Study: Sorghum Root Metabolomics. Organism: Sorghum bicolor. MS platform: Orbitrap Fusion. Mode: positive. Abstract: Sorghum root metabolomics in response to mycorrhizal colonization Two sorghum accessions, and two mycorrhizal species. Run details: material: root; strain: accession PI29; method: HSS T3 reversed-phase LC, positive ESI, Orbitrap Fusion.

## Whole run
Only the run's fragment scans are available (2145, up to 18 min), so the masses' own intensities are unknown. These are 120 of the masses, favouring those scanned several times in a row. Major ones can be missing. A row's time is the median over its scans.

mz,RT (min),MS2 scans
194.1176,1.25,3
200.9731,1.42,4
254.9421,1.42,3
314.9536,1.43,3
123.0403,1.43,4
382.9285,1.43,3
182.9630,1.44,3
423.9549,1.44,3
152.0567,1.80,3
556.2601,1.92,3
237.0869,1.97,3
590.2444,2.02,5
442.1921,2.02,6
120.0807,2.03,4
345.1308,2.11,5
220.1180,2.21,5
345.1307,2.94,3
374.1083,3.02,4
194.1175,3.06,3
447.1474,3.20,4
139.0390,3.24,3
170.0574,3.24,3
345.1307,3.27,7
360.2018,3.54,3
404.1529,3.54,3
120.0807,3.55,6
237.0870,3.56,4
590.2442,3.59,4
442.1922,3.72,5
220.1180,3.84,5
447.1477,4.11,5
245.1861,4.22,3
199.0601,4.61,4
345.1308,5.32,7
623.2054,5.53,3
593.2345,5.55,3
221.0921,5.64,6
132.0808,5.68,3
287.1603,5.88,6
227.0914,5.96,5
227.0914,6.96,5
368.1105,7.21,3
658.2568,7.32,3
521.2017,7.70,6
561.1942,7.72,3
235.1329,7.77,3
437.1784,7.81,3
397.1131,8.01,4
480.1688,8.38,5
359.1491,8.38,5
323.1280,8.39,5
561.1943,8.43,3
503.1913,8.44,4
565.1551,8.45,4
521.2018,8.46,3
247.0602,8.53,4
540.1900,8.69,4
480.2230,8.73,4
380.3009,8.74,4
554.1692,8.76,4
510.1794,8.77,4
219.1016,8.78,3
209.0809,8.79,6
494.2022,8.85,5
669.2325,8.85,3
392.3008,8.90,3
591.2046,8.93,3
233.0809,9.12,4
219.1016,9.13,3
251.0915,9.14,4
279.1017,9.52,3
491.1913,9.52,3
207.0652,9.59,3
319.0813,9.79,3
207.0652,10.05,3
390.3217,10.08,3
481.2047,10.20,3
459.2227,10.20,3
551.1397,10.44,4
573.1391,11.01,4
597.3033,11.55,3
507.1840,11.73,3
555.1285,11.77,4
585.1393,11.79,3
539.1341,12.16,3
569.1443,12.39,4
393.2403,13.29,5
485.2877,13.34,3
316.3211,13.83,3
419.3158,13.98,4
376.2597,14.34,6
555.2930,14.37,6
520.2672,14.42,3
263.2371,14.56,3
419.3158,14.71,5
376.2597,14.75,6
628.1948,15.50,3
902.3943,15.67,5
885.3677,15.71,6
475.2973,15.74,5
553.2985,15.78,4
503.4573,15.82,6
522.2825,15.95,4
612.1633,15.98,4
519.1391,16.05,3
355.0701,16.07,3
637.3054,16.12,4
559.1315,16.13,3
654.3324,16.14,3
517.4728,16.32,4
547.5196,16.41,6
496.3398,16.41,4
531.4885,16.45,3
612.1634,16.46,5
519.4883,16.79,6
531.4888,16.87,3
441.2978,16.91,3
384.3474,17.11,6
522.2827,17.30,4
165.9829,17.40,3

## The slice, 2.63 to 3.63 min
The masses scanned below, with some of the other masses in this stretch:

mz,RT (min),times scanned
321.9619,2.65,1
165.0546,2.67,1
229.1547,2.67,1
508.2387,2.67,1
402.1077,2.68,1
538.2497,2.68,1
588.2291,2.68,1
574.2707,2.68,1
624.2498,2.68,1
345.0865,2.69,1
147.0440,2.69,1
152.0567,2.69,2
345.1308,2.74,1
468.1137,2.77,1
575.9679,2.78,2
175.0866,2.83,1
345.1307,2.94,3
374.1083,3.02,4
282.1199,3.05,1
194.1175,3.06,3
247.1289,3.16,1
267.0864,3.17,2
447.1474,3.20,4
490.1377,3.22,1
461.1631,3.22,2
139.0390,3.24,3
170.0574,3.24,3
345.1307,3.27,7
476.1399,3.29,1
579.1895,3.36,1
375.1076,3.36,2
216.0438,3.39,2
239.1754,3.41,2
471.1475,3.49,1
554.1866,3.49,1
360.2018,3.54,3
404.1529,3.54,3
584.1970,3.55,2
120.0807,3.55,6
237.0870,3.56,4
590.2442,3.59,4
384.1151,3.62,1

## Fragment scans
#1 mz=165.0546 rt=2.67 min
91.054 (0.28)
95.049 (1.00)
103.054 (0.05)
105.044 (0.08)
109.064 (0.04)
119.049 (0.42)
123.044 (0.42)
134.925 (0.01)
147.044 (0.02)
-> The ion is C9H9O3+.
Peaks: 91.054 C7H7+ (loss of C2H2O3); 95.049 C6H7O+ (loss of C3H2O2); 103.054 C8H7+ (loss of CH2O3); 109.064 C7H9O+ (loss of C2O2); 119.049 C8H7O+ (loss of CH2O2); 123.044 C7H7O2+ (loss of C2H2O)

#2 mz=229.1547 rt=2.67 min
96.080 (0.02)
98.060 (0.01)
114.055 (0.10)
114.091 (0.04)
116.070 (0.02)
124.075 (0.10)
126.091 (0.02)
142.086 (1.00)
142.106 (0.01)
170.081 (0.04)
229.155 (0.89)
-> The ion is C11H21N2O3+.
Peaks: 114.055 C5H8NO2+; 124.075 C7H10NO+; 142.086 C7H12NO2+ (loss of C4H9NO); 229.155 C11H21N2O3+ precursor
Structure candidates, most likely first: Tmap, CC(C(=O)N1CCCC1C(=O)[O-])[N+](C)(C)C as [M]+: 56%; C[N+](C)(C)CCC(=O)N1CCCC1C(=O)O as [M]+ (in silico): 3%; none of these: 41%

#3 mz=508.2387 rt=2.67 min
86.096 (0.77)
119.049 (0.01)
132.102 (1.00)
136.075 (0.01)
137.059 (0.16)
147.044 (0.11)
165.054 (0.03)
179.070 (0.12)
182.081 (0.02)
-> Formula only (level 4): ion C22H38NO12+; adduct uncertain.
Peaks: 137.059 C8H9O2+; 147.044 C9H7O2+; 179.070 C10H11O3+

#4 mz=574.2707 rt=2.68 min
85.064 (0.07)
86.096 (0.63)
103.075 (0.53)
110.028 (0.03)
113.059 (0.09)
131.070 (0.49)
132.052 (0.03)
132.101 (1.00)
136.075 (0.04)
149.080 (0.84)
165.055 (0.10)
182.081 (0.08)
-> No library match. Formula candidates: C23H44NO15+ 0.90. If C23H44NO15+: assigned product ions: 182.081 C9H12NO3+, 165.055 C9H9O3+, 149.080 C6H13O4+, 131.070 C6H11O3+, 113.059 C6H9O2+, 103.075 C5H11O2+, 85.064 C5H9O+.

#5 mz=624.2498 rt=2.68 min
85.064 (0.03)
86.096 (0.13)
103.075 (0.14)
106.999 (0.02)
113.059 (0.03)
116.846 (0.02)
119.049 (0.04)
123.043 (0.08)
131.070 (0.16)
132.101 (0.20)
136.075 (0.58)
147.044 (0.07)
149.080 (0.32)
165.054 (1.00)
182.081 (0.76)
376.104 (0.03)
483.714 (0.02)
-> Precursor ion composition C26H42NO16+; no structure assigned.
Peaks: 103.075 C5H11O2+; 119.049 C8H7O+; 123.043 C7H7O2+; 131.070 C6H11O3+; 147.044 C9H7O2+; 149.080 C6H13O4+; 165.054 C9H9O3+; 182.081 C9H12NO3+

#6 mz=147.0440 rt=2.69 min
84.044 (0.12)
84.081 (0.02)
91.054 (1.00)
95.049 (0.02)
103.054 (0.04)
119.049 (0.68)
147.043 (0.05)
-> The ion is C9H7O2+.
Peaks: 91.054 C7H7+ (loss of C2O2); 119.049 C8H7O+ (loss of CO); 147.043 C9H7O2+ precursor

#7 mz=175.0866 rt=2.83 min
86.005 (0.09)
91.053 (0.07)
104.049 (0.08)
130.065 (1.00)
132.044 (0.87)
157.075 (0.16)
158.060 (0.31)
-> C10H11N2O+; most likely C10H10N2O as [M+H]+. No structure assigned.
Peaks: 91.053 C7H7+ (loss of C3H4N2O); 104.049 C7H6N+ (loss of C3H5NO); 130.065 C9H8N+ (loss of CH3NO); 132.044 C8H6NO+ (loss of C2H5N); 157.075 C10H9N2+ (loss of H2O); 158.060 C10H8NO+ (loss of NH3)

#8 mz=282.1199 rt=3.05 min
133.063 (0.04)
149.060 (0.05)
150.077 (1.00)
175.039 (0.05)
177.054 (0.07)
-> The ion is C11H16N5O4+.
Peaks: 150.077 C6H8N5+

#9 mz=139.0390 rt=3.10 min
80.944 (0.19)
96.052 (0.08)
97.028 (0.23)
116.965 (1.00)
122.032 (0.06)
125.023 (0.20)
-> The ion is C7H7O3+. This scan alone may not settle the call. Much of the strong signal is not assigned to this ion.

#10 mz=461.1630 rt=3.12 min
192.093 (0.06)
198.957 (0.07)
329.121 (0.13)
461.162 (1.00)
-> Tentative composition C18H30NaO12+. This ion alone may not settle the call.
Peaks: 192.093 C15H12+•; 329.121 C15H21O8+; 461.162 C18H30NaO12+ precursor

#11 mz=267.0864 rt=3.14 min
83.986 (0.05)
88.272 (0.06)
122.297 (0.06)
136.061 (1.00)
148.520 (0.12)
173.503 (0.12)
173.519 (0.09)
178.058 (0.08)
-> The ion is C13H15O6+. This scan alone may not settle the call. Much of the strong signal is not assigned to this ion.

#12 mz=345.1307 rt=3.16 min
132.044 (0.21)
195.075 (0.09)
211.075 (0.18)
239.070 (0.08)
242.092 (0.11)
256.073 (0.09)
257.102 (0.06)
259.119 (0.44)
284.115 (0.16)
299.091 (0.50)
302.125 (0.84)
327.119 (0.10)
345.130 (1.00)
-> Reads as calcium adduct ion (CaC11H26N2O6Na+).

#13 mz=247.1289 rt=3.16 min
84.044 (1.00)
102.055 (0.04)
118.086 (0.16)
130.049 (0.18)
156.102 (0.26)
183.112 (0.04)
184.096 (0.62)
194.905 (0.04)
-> [M+H]+ of C10H18N2O5; best candidate, uncertain: gamma-glutamylvaline, CC(C)C(NC(=O)CCC(N)C(=O)O)C(=O)O. Class: Carboxylic acids and derivatives.
Peaks: 84.044 C4H6NO+; 102.055 C4H8NO2+; 118.086 C5H12NO2+; 130.049 C5H8NO3+; 156.102 C8H14NO2+ (loss of C2H5NO3); 183.112 C9H15N2O2+ (loss of CH2O2 + H2O); 184.096 C9H14NO3+ (loss of CH5NO2)
Structure candidates for C10H18N2O5 [M+H]+, most likely first: gamma-glutamylvaline, CC(C)C(NC(=O)CCC(N)C(=O)O)C(=O)O: 69%; 2-amino-5-[[(1S)-1-carboxybutyl]amino]-5-oxopentanoic acid, CCCC(NC(=O)CCC(N)C(=O)O)C(=O)O: 8%; none of these: 23%

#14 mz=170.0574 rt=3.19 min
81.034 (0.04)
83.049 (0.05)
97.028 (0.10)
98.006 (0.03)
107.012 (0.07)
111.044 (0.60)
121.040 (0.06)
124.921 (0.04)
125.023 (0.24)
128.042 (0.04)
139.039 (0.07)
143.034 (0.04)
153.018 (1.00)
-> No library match. Formula candidates: C4H13NO4P+ 0.09. By mass alone: 139.039 C7H7O3+, 125.023 C6H5O3+, 111.044 C6H7O2+, 97.028 C5H5O2+.

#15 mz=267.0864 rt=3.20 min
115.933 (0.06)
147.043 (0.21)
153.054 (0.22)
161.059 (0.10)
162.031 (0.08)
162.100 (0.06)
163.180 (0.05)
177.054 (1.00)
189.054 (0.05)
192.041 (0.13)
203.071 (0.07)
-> The ion is C13H15O6+.
Peaks: 147.043 C9H7O2+; 153.054 C8H9O3+; 161.059 C10H9O2+; 177.054 C10H9O3+ (loss of C3H6O3); 189.054 C11H9O3+ (loss of C2H6O3); 192.041 C10H8O4+•

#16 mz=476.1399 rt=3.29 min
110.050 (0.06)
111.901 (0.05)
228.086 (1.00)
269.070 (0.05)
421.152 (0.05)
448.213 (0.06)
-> Tentative composition C19H26NO13+.
Peaks: 228.086 C10H14NO5+

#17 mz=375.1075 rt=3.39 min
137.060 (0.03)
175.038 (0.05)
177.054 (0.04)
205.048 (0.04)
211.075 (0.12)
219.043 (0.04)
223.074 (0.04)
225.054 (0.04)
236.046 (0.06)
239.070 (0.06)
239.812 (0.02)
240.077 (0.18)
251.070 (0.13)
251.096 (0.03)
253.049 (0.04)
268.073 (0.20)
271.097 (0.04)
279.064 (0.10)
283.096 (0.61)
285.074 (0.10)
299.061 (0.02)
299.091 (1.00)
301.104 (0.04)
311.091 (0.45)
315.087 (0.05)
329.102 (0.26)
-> C19H19O8+; most likely C19H18O8 as [M+H]+. No structure assigned.
Peaks: 175.038 C10H7O3+; 177.054 C10H9O3+; 211.075 C14H11O2+; 239.070 C15H11O3+; 240.077 C15H12O3+•; 251.070 C16H11O3+; 268.073 C16H12O4+•; 279.064 C17H11O4+; 283.096 C17H15O4+ (loss of C2H4O4); 285.074 C16H13O5+ (loss of C3H6O3); 299.091 C17H15O5+ (loss of C2H4O3); 311.091 C18H15O5+ (loss of CH2O2 + H2O); 329.102 C18H17O6+ (loss of CH2O2)
Structure candidates for C19H18O8 [M+H]+, most likely first: COc1cc(C2Oc3c(OC)cc(C(=O)C(=O)O)cc3C2CO)ccc1O (in silico): 16%; none of these: 84%

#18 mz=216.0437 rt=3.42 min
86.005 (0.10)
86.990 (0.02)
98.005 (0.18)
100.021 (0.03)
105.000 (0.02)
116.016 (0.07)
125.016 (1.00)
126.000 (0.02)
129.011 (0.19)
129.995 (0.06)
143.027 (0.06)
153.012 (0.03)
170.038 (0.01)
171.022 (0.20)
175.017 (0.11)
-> C7H10N3O3S+; most likely C7H9N3O3S as [M+H]+. No structure assigned.
Peaks: 86.005 C3H4NS+; 98.005 C4H4NS+; 116.016 C4H6NOS+; 125.016 C5H5N2S+ (loss of C2H5NO3); 129.011 C4H5N2OS+ (loss of C3H5NO2); 129.995 C4H4NO2S+ (loss of C3H6N2O); 143.027 C5H7N2OS+ (loss of C2H3NO2); 171.022 C6H7N2O2S+ (loss of CH3NO); 175.017 C5H7N2O3S+ (loss of C2H3N)
Structure candidates for C7H9N3O3S [M+H]+, most likely first: 2-(2-acetamido-1,3-thiazol-4-yl)-2-aminoacetic acid, CC(=O)Nc1nc(C(N)C(=O)O)cs1: 6%; NC(=O)CNc1nc(CC(=O)O)cs1: 6%; none of these: 88%

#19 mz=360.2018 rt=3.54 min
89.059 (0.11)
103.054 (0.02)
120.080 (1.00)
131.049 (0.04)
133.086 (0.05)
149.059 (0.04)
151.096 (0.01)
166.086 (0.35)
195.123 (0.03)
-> Level 4: C17H30NO7+.
Peaks: 89.059 C4H9O2+; 131.049 C9H7O+; 133.086 C6H13O3+; 149.059 C9H9O2+; 166.086 C9H12NO2+

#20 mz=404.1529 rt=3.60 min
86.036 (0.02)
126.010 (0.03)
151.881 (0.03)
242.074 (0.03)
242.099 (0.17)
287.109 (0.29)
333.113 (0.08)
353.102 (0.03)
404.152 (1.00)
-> C15H27NNaO10+; most likely C15H27NO10 as [M+Na]+. No structure assigned.
Peaks: 242.099 C9H17NNaO5+; 287.109 C11H20NaO7+; 404.152 C15H27NNaO10+ precursor
Structure candidates for C15H27NO10 [M+Na]+, most likely first: CC(C)(COC1OC(CO)C(O)C(O)C1O)C(O)C(=O)NCCC(=O)O: 19%; none of these: 81%

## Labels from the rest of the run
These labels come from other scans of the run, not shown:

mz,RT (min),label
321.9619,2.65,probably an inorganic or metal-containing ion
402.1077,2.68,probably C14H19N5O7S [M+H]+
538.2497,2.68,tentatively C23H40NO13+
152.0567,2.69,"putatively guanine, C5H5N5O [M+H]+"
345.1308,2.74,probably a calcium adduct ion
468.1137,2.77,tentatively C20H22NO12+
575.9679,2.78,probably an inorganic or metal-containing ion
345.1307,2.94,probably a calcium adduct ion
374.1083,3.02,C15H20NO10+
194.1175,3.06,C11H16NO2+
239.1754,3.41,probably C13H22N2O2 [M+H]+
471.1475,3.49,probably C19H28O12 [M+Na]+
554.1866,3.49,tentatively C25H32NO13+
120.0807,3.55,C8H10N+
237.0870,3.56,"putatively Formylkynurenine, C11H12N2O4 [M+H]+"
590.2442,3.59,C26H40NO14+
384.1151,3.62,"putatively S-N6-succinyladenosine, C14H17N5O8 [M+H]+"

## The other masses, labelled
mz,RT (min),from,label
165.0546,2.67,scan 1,C9H9O3+
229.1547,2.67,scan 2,C11H21N2O3+
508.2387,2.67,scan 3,C22H38NO12+
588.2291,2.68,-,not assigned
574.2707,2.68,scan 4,not assigned
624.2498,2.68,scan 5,C26H42NO16+
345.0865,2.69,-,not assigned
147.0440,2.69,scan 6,C9H7O2+
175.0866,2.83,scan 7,probably C10H10N2O [M+H]+
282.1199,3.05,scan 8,C11H16N5O4+
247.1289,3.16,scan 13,"tentatively gamma-glutamylvaline, C10H18N2O5 [M+H]+"
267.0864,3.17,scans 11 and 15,probably C13H15O6+ (the spectrum may be mixed)
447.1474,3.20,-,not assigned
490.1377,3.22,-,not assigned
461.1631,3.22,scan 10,tentatively C18H30NaO12+
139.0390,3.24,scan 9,probably C7H7O3+ (the spectrum may be mixed)
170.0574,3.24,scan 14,not assigned
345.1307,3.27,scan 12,probably a calcium adduct ion
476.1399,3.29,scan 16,tentatively C19H26NO13+
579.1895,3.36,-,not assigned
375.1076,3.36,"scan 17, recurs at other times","probably C19H18O8 [M+H]+ (perhaps background, or a peak's tail)"
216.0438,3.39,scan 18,probably C7H9N3O3S [M+H]+
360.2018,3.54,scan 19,C17H30NO7+
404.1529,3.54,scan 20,probably C15H27NO10 [M+Na]+
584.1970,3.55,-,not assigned